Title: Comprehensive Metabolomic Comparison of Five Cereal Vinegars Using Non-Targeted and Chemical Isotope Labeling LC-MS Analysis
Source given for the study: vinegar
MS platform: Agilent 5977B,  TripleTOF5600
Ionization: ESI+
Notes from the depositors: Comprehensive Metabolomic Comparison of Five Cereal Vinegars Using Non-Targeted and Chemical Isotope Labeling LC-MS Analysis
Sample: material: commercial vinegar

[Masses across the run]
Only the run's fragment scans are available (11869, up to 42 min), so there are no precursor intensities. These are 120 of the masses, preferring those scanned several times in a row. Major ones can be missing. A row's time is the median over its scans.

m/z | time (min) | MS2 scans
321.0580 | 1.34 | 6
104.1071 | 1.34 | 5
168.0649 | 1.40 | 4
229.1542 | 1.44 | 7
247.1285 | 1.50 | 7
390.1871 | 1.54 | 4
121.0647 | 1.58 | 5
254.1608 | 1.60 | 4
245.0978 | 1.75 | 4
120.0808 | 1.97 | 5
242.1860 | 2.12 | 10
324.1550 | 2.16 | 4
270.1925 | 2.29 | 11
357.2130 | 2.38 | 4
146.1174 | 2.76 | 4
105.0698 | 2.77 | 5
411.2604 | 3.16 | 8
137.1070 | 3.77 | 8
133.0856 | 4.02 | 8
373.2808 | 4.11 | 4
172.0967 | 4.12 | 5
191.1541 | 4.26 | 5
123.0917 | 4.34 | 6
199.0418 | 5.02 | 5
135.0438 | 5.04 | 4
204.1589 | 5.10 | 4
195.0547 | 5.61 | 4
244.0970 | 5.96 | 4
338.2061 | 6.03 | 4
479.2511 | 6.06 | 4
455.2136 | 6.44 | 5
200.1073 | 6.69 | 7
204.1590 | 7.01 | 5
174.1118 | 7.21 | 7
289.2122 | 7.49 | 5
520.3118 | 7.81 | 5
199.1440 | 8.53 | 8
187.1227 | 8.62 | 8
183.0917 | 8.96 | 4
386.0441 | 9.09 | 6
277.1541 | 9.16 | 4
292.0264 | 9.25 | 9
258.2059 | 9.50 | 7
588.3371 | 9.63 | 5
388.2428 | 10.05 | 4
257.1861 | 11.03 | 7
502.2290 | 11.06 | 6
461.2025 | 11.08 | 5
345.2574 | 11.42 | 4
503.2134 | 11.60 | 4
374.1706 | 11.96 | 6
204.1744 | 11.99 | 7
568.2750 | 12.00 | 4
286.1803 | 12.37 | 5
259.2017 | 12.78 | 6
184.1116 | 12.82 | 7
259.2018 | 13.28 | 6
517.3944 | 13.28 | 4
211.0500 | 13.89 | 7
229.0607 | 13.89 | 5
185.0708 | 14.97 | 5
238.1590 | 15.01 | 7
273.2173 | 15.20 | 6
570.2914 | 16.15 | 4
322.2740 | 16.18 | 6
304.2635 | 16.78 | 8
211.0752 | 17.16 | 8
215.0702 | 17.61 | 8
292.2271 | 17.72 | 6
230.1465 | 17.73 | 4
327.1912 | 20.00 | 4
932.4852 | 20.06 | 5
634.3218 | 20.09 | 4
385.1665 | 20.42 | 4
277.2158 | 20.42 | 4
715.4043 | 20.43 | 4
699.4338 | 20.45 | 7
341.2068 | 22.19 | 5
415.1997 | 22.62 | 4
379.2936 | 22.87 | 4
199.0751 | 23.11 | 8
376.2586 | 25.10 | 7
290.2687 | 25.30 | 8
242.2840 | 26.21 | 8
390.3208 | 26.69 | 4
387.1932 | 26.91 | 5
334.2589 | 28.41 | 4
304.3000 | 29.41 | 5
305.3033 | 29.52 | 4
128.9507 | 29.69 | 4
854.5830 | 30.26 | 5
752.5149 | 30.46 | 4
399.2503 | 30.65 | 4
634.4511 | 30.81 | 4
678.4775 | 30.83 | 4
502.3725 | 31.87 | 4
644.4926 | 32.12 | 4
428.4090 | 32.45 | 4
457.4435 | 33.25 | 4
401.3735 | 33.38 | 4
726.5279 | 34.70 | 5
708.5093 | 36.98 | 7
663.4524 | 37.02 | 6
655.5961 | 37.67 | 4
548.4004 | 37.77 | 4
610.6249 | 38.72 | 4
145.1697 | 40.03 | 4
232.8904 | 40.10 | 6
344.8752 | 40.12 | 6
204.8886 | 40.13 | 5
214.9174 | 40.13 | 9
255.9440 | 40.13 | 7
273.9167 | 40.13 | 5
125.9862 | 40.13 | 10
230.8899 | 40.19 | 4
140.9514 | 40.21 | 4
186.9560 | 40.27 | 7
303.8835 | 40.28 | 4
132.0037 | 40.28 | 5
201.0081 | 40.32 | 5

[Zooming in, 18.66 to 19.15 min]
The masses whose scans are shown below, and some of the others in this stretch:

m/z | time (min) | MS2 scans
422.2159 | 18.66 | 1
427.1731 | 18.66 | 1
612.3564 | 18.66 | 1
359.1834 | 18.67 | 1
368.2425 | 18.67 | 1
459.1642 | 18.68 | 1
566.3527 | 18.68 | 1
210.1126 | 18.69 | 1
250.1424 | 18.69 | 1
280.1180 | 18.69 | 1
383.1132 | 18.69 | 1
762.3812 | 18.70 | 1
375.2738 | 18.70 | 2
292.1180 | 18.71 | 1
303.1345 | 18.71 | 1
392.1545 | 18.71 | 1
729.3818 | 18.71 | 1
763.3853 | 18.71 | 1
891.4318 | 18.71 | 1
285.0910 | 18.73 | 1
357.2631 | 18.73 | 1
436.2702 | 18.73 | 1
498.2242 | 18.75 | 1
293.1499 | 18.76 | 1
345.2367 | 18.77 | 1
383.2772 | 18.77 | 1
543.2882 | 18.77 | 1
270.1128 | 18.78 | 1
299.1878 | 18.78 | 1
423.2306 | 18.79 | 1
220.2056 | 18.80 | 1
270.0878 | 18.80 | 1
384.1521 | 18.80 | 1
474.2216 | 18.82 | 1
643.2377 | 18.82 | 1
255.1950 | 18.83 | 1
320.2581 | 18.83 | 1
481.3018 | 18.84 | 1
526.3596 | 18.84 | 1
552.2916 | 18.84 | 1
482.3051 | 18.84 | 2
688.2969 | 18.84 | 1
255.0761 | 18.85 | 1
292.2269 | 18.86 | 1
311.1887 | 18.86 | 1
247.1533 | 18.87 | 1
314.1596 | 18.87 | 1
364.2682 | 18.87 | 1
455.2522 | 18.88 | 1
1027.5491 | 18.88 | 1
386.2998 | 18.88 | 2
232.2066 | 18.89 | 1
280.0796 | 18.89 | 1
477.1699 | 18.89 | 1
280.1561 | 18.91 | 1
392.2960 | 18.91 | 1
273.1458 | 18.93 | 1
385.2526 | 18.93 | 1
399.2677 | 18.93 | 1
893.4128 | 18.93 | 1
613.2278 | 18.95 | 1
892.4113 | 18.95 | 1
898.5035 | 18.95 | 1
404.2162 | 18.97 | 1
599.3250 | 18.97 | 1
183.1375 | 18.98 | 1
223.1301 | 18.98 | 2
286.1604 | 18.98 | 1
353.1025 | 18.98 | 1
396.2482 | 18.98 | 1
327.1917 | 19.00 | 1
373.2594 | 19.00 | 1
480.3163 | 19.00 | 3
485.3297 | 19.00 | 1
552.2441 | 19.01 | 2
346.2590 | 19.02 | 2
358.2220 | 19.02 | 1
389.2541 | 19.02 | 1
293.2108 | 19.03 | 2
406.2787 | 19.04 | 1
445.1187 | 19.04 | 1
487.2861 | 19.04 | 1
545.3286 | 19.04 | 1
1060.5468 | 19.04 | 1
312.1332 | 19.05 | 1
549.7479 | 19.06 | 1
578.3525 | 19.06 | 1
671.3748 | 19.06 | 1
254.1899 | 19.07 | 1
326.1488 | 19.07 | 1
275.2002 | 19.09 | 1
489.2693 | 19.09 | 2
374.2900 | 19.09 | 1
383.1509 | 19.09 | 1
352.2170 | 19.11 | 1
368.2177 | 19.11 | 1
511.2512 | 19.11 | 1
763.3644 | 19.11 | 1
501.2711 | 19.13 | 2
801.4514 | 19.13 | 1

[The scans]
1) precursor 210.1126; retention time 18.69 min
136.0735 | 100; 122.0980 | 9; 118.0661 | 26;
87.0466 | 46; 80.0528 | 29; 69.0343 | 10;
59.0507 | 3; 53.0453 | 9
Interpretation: Fragments with one fitting formula: 118.0661 C8H8N+, 69.0343 C4H5O+.

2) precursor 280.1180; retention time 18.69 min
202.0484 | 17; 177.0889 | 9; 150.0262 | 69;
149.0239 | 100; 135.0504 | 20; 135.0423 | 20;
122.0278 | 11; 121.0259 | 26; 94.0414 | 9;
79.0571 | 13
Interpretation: Likely formula C14H17NO5 ([M+H]+, ion C14H18NO5+). Some main peaks are unassigned, so the spectrum may be mixed.

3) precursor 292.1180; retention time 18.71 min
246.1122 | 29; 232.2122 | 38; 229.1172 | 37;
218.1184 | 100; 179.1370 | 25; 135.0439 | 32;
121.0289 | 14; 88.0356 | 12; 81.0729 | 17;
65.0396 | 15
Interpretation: Likely formula C15H17NO5 ([M+H]+, ion C15H18NO5+).
Peak formulas, by exact mass: 65.0396 = C5H5+; 121.0289 = C7H5O2+; 135.0439 = C8H7O2+; 218.1184 = C13H16NO2+ (loss of C2H2O3); 246.1122 = C14H16NO3+ (loss of CH2O2)

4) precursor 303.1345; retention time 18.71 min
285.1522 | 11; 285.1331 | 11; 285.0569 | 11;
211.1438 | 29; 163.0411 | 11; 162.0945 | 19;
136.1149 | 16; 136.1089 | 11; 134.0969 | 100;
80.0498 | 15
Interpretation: Fragments with one fitting formula: 134.0969 C9H12N+, 80.0498 C5H6N+. Formula candidates: C16H19N2O4+, score 0.22.

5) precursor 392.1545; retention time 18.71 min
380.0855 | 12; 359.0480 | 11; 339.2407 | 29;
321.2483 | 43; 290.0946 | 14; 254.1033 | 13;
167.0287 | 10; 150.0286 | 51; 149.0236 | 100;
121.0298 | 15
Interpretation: Not annotated.

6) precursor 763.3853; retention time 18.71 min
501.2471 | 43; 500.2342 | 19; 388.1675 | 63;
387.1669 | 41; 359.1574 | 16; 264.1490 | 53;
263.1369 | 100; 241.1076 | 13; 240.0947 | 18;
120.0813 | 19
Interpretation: Likely formula C39H51N7O9 ([M+H]+, ion C39H52N7O9+). The selected precursor is its M+1 isotope peak.

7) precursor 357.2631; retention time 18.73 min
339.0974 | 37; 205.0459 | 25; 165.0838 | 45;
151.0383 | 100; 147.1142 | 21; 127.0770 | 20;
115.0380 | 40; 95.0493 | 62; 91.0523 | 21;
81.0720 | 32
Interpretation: Tentative composition C20H37O5+.

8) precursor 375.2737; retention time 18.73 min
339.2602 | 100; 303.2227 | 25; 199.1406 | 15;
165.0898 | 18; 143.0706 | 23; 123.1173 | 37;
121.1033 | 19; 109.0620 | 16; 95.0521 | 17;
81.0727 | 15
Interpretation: Fragments with one fitting formula: 123.1173 C9H15+.

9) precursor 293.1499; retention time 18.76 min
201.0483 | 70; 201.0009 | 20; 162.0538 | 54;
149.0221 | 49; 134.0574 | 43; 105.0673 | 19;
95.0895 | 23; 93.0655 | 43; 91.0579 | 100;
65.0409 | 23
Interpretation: Unknown.

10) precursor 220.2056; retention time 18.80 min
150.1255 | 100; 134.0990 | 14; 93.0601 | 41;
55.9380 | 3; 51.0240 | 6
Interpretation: Tentative composition C15H26N+. Some main peaks are unassigned, so the spectrum may be mixed.

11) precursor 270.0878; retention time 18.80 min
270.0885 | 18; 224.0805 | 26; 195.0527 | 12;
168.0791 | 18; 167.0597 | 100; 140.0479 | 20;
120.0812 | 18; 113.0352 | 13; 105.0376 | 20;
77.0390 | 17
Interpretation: Formula candidates: C14H12N3O3+, score 0.63. Top candidate: [M+H]+ of C14H11N3O3. Assuming C14H12N3O3+: assigned ions: 224.0805 C13H10N3O+, 167.0597 C11H7N2+, 113.0352 C4H5N2O2+, 77.0390 C6H5+.

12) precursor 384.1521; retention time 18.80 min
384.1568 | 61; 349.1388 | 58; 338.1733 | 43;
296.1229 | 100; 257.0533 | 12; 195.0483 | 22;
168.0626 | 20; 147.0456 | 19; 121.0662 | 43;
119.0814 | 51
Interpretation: Fragments with one fitting formula: 121.0662 C8H9O+. Formula candidates: C18H21F3N3O3+, score 0.20.

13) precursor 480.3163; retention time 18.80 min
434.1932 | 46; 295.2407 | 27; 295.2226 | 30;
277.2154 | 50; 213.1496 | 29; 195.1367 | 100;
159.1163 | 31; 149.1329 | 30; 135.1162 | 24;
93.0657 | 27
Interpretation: Tentative composition C23H46NO9+. The call may need more than this one scan.

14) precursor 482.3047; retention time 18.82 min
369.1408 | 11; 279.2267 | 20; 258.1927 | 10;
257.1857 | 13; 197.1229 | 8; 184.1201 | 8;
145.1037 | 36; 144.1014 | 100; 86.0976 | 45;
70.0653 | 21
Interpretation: Neutral losses: C8H13NO5 to 279.2267. Fragments with one fitting formula: 86.0976 C5H12N+, 70.0653 C4H8N+.

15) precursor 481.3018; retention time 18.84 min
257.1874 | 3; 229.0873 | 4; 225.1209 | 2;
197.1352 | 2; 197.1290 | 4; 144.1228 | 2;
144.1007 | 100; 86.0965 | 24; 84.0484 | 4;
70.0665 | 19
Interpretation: Tentative composition C24H41N4O6+.
Peak formulas, by exact mass: 86.0965 = C5H12N+; 197.1290 = C10H17N2O2+

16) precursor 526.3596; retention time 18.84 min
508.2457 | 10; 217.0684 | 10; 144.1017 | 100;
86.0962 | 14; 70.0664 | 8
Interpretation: Fragments with one fitting formula: 86.0962 C5H12N+, 70.0664 C4H8N+.

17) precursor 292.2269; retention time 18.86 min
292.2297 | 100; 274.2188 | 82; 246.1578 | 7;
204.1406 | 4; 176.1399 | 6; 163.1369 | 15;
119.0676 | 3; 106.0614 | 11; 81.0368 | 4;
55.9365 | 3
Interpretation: Likely formula C18H29NO2 ([M+H]+, ion C18H30NO2+). A better scan would help confirm this.
Peak formulas, by exact mass: 274.2188 = C18H28NO+ (loss of H2O); 292.2297 = C18H30NO2+ (precursor)

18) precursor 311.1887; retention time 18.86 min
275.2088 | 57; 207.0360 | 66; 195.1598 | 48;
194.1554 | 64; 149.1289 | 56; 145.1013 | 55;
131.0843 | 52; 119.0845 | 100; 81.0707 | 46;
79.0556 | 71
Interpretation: Fragments with one fitting formula: 145.1013 C11H13+, 81.0707 C6H9+, 79.0556 C6H7+.

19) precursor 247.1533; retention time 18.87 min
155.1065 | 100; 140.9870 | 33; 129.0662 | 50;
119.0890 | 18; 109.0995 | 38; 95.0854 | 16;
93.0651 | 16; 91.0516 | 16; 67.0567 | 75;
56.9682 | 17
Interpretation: Tentative composition C12H23O5+. Some main peaks are unassigned, so the spectrum may be mixed.

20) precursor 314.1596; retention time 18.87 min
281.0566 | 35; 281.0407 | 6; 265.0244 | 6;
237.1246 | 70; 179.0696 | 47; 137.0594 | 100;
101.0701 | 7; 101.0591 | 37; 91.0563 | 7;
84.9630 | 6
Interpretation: Tentative composition C15H24NO6+.
Peak formulas, by exact mass: 101.0591 = C5H9O2+; 137.0594 = C8H9O2+; 179.0696 = C10H11O3+

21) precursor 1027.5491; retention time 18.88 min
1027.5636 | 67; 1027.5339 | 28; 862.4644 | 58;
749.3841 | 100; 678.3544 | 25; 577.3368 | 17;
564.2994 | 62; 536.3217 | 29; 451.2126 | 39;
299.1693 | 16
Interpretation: Tentative composition C54H75N8O12+.

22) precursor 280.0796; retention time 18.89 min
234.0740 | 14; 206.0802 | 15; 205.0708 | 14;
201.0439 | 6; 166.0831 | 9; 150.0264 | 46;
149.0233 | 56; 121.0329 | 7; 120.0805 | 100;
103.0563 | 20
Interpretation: Neutral losses: CH2O2 to 234.0740, C2H2O3 to 206.0802. Fragments with one fitting formula: 120.0805 C8H10N+.

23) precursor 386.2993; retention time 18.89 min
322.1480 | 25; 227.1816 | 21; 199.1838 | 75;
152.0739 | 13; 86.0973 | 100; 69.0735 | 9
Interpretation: Tentative composition C20H40N3O4+.

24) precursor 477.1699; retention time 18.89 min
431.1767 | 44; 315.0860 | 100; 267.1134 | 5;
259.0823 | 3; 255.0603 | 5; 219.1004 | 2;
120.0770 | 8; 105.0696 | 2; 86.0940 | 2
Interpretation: Formula candidates: C19H29N2O12+, score 0.15.

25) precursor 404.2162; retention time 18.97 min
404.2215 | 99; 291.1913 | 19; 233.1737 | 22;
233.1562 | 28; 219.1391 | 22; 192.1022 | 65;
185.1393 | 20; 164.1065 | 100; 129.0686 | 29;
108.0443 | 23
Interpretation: Unknown.

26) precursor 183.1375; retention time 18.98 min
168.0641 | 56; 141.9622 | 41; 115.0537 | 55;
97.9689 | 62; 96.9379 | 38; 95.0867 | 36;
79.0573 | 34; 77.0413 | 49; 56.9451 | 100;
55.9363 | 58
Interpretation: Tentative composition C11H19O2+. The call may need more than this one scan. Some main peaks are unassigned, so the spectrum may be mixed.

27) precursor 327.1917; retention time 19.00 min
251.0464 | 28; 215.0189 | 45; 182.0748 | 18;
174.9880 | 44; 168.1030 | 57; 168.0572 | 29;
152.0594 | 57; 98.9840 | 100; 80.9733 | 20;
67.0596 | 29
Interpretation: Tentative composition C16H27N2O5+. The call may need more than this one scan.

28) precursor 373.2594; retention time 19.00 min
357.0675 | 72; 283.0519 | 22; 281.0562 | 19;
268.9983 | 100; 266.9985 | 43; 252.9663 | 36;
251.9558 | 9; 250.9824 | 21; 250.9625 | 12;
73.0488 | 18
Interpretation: No confident match or formula.

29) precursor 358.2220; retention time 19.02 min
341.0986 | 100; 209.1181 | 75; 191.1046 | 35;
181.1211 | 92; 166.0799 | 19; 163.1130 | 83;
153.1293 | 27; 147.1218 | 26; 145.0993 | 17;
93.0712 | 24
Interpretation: Likely formula C18H31NO6 ([M+H]+, ion C18H32NO6+).
Peak formulas, by exact mass: 93.0712 = C7H9+; 163.1130 = C11H15O+; 181.1211 = C11H17O2+; 209.1181 = C12H17O3+

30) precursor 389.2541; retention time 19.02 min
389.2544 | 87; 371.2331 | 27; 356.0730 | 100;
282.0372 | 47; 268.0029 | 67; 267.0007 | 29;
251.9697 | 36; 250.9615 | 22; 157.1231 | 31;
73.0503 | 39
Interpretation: Fragments with one fitting formula: 157.1231 C9H17O2+.

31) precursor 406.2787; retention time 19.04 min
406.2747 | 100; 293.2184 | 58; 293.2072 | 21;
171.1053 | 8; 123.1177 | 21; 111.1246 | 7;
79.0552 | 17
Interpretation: Fragments with one fitting formula: 123.1177 C9H15+, 79.0552 C6H7+.

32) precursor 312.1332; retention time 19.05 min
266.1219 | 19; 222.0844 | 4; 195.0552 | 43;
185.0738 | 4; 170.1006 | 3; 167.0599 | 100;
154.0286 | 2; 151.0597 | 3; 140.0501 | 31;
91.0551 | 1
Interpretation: [M+H]+ of C17H17N3O3; best candidate, uncertain: CC(C)C(NC(=O)c1cc2c(cn1)[nH]c1ccccc12)C(=O)O.
Peak formulas, by exact mass: 140.0501 = C10H6N+; 167.0599 = C11H7N2+; 195.0552 = C12H7N2O+
Possible structures for C17H17N3O3 [M+H]+ (probability): CC(C)C(NC(=O)c1cc2c(cn1)[nH]c1ccccc12)C(=O)O: 0.64; something else: 0.36

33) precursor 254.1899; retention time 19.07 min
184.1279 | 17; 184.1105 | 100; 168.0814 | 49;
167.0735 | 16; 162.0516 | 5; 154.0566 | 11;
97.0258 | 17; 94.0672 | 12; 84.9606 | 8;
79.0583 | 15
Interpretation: Tentative composition C18H24N+.

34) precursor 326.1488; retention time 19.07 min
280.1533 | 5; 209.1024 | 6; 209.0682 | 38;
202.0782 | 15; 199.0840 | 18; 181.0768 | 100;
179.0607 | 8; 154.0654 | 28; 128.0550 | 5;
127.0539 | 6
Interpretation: [M+H]+ of C18H19N3O3; best candidate, uncertain: Cc1nc(C(=O)NC(C(=O)O)C(C)C)cc2c1[nH]c1ccccc12.
Peak formulas, by exact mass: 127.0539 = C10H7+; 154.0654 = C11H8N+; 179.0607 = C12H7N2+; 181.0768 = C12H9N2+
Possible structures for C18H19N3O3 [M+H]+ (probability): Cc1nc(C(=O)NC(C(=O)O)C(C)C)cc2c1[nH]c1ccccc12: 0.63; something else: 0.37

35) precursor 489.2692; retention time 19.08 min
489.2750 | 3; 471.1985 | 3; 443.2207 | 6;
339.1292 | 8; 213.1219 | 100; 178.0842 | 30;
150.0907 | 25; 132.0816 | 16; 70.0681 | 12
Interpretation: Likely formula C25H36N4O6 ([M+H]+, ion C25H37N4O6+). A better scan would help confirm this.
Peak formulas, by exact mass: 132.0816 = C9H10N+; 150.0907 = C9H12NO+; 213.1219 = C10H17N2O3+; 339.1292 = C14H19N4O6+; 443.2207 = C24H31N2O6+ (loss of CH6N2); 489.2750 = C25H37N4O6+ (precursor)
Possible structures for C25H36N4O6 [M+H]+ (probability): CC(C)C(NC(=O)C(O)C(N)Cc1ccccc1)C(=O)N1CCCC1C(=O)N1CCCC1C(=O)O: 0.13; CCCC(NC(=O)C(O)C(N)Cc1ccccc1)C(=O)N1CCCC1C(=O)N1CCCC1C(=O)O: 0.05; CNC(Cc1ccc(O)cc1)C(=O)NC(C(=O)N1CCCC1C(=O)N1CCCC1C(=O)O)C(C)C (in silico): 0.03; CCC(C)C(NC(=O)C(N)Cc1ccc(O)cc1)C(=O)N1CCCC1C(=O)N1CCCC1C(=O)O: 0.03; something else: 0.76

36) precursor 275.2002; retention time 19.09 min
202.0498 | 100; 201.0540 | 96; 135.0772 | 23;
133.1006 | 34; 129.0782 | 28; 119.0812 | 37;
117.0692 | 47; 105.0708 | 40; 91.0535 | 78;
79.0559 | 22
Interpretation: Fragments with one fitting formula: 105.0708 C8H9+.

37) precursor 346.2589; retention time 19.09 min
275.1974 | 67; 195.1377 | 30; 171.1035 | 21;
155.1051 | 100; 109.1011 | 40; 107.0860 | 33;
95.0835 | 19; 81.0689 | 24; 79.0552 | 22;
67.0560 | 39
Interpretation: Ion formula C18H36NO5+; adduct and structure open. A better scan would help confirm this.

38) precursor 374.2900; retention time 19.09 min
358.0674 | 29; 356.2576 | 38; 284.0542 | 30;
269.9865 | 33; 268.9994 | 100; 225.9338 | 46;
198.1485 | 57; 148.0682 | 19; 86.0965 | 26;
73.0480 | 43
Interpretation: Fragments with one fitting formula: 86.0965 C5H12N+.

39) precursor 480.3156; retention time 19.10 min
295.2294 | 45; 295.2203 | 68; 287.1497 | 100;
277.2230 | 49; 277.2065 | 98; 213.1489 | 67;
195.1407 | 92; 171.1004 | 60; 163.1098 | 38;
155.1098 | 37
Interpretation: No annotation.

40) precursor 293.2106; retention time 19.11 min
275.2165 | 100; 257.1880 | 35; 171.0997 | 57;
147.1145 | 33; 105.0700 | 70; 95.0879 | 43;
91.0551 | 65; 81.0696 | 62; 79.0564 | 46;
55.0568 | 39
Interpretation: Ion formula C18H29O3+; adduct and structure open. Some main peaks are unassigned, so the spectrum may be mixed.

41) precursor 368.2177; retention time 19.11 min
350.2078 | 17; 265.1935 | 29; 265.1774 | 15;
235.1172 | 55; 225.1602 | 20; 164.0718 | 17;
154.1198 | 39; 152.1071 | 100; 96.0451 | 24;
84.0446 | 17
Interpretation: Neutral losses: H2O to 350.2078. Fragments with one fitting formula: 84.0446 C4H6NO+.

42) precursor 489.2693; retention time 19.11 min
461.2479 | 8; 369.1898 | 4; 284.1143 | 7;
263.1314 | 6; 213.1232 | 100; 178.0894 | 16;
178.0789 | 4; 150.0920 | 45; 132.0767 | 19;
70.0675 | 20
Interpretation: Likely formula C25H36N4O6 ([M+H]+, ion C25H37N4O6+).
Peak formulas, by exact mass: 132.0767 = C4H10N3O2+; 150.0920 = C9H12NO+; 213.1232 = C10H17N2O3+; 284.1143 = C13H18NO6+
Possible structures for C25H36N4O6 [M+H]+ (probability): CC(C)C(NC(=O)C(O)C(N)Cc1ccccc1)C(=O)N1CCCC1C(=O)N1CCCC1C(=O)O: 0.16; CCCC(NC(=O)C(O)C(N)Cc1ccccc1)C(=O)N1CCCC1C(=O)N1CCCC1C(=O)O: 0.06; CNC(Cc1ccc(O)cc1)C(=O)NC(C(=O)N1CCCC1C(=O)N1CCCC1C(=O)O)C(C)C (in silico): 0.04; CCC(C)C(NC(=O)C(N)Cc1ccc(O)cc1)C(=O)N1CCCC1C(=O)N1CCCC1C(=O)O: 0.03; something else: 0.71

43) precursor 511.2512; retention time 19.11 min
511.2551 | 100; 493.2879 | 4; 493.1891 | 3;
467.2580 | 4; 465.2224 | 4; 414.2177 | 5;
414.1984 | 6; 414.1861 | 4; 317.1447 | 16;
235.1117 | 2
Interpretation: Appears at about the same time as scan 35, and together they fit one molecule, C25H36N4O6, as [M+H]+ there and [M+Na]+ here. So this ion is probably C25H36N4NaO6+.
Peak formulas, by exact mass: 235.1117 = C17H15O+; 414.1861 = C21H29NNaO6+ (loss of C4H7N3); 414.1984 = C20H29N3NaO5+ (loss of C5H7NO); 511.2551 = C25H36N4NaO6+ (precursor)

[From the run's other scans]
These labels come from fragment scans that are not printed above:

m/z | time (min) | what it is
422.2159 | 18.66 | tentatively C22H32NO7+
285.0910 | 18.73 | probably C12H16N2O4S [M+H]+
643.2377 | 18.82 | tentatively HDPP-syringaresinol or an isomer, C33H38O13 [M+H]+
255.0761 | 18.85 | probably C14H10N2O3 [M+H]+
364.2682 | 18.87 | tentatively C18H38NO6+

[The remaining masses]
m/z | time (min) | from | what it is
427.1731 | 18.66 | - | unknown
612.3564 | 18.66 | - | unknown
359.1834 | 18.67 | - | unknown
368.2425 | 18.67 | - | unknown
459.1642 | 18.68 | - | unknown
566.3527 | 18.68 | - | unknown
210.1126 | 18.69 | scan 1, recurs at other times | unknown (perhaps background, or a peak's tail)
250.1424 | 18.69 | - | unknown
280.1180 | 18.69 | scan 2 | probably C14H17NO5 [M+H]+ (the spectrum may be mixed)
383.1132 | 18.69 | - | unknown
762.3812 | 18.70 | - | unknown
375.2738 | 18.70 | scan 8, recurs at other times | unknown (perhaps background, or a peak's tail)
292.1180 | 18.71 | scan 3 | probably C15H17NO5 [M+H]+
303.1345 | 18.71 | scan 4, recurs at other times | unknown (perhaps background, or a peak's tail)
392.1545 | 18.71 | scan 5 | unknown
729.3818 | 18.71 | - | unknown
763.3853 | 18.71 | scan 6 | perhaps an isotope peak of C39H52N7O9+
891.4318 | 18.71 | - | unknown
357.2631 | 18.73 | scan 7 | tentatively C20H37O5+
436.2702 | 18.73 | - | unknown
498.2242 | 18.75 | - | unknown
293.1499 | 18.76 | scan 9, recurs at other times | unknown (perhaps background, or a peak's tail)
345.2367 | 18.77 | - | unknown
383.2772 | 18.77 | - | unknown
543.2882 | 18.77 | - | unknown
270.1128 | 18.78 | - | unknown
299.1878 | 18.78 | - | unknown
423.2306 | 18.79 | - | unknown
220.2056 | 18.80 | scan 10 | tentatively C15H26N+ (the spectrum may be mixed)
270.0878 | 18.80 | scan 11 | unknown
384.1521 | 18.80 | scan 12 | unknown
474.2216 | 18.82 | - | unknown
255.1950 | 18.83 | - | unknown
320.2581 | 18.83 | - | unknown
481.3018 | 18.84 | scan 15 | tentatively C24H41N4O6+
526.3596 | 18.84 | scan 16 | unknown
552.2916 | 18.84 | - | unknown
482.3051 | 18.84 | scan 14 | unknown
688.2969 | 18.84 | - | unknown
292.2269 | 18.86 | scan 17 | probably C18H29NO2 [M+H]+
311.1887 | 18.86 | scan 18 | unknown
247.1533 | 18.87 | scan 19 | tentatively C12H23O5+ (the spectrum may be mixed)
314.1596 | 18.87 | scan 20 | tentatively C15H24NO6+
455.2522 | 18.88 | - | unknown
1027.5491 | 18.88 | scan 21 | tentatively C54H75N8O12+
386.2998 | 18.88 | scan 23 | tentatively C20H40N3O4+
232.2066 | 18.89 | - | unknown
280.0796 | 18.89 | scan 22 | unknown
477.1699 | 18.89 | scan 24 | unknown
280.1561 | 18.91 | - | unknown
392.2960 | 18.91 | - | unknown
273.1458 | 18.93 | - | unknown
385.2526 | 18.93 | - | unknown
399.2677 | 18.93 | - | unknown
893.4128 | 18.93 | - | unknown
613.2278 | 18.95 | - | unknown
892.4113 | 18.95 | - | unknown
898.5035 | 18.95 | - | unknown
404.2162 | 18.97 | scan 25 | unknown
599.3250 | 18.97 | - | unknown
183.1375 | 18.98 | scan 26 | tentatively C11H19O2+ (the spectrum may be mixed)
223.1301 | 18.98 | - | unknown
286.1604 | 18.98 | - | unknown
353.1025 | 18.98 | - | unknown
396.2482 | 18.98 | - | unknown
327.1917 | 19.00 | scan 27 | tentatively C16H27N2O5+
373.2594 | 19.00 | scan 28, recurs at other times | unknown (perhaps background, or a peak's tail)
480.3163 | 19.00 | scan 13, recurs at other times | tentatively C23H46NO9+ (perhaps background, or a peak's tail)
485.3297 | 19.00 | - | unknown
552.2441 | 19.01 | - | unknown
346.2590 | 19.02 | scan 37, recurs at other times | probably C18H36NO5+ (perhaps background, or a peak's tail)
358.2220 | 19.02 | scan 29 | probably C18H31NO6 [M+H]+
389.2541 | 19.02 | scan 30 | unknown
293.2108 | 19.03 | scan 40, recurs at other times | probably C18H29O3+ (the spectrum may be mixed) (perhaps background, or a peak's tail)
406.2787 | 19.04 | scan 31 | unknown
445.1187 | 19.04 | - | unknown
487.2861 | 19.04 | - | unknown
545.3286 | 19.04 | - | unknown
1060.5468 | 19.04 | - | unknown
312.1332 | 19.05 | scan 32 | tentatively CC(C)C(NC(=O)c1cc2c(cn1)[nH]c1ccccc12)C(=O)O, C17H17N3O3 [M+H]+
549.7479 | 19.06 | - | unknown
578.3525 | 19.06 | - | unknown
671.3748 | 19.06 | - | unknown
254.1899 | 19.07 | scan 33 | tentatively C18H24N+
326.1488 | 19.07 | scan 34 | tentatively Cc1nc(C(=O)NC(C(=O)O)C(C)C)cc2c1[nH]c1ccccc12, C18H19N3O3 [M+H]+
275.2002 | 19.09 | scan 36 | unknown
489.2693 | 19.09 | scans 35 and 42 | probably C25H36N4O6 [M+H]+
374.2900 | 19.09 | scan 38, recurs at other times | unknown (perhaps background, or a peak's tail)
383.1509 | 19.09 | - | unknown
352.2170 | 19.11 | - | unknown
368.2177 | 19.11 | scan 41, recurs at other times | unknown (perhaps background, or a peak's tail)
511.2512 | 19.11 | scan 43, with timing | probably [M+Na]+ of the molecule that gives 489.2693 (C25H36N4O6)
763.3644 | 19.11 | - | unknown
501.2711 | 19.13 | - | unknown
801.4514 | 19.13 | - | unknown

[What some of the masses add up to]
- At 19.09 min, 2 masses probably come from one molecule, C25H36N4O6: 489.2693 [M+H]+ and 511.2512 [M+Na]+.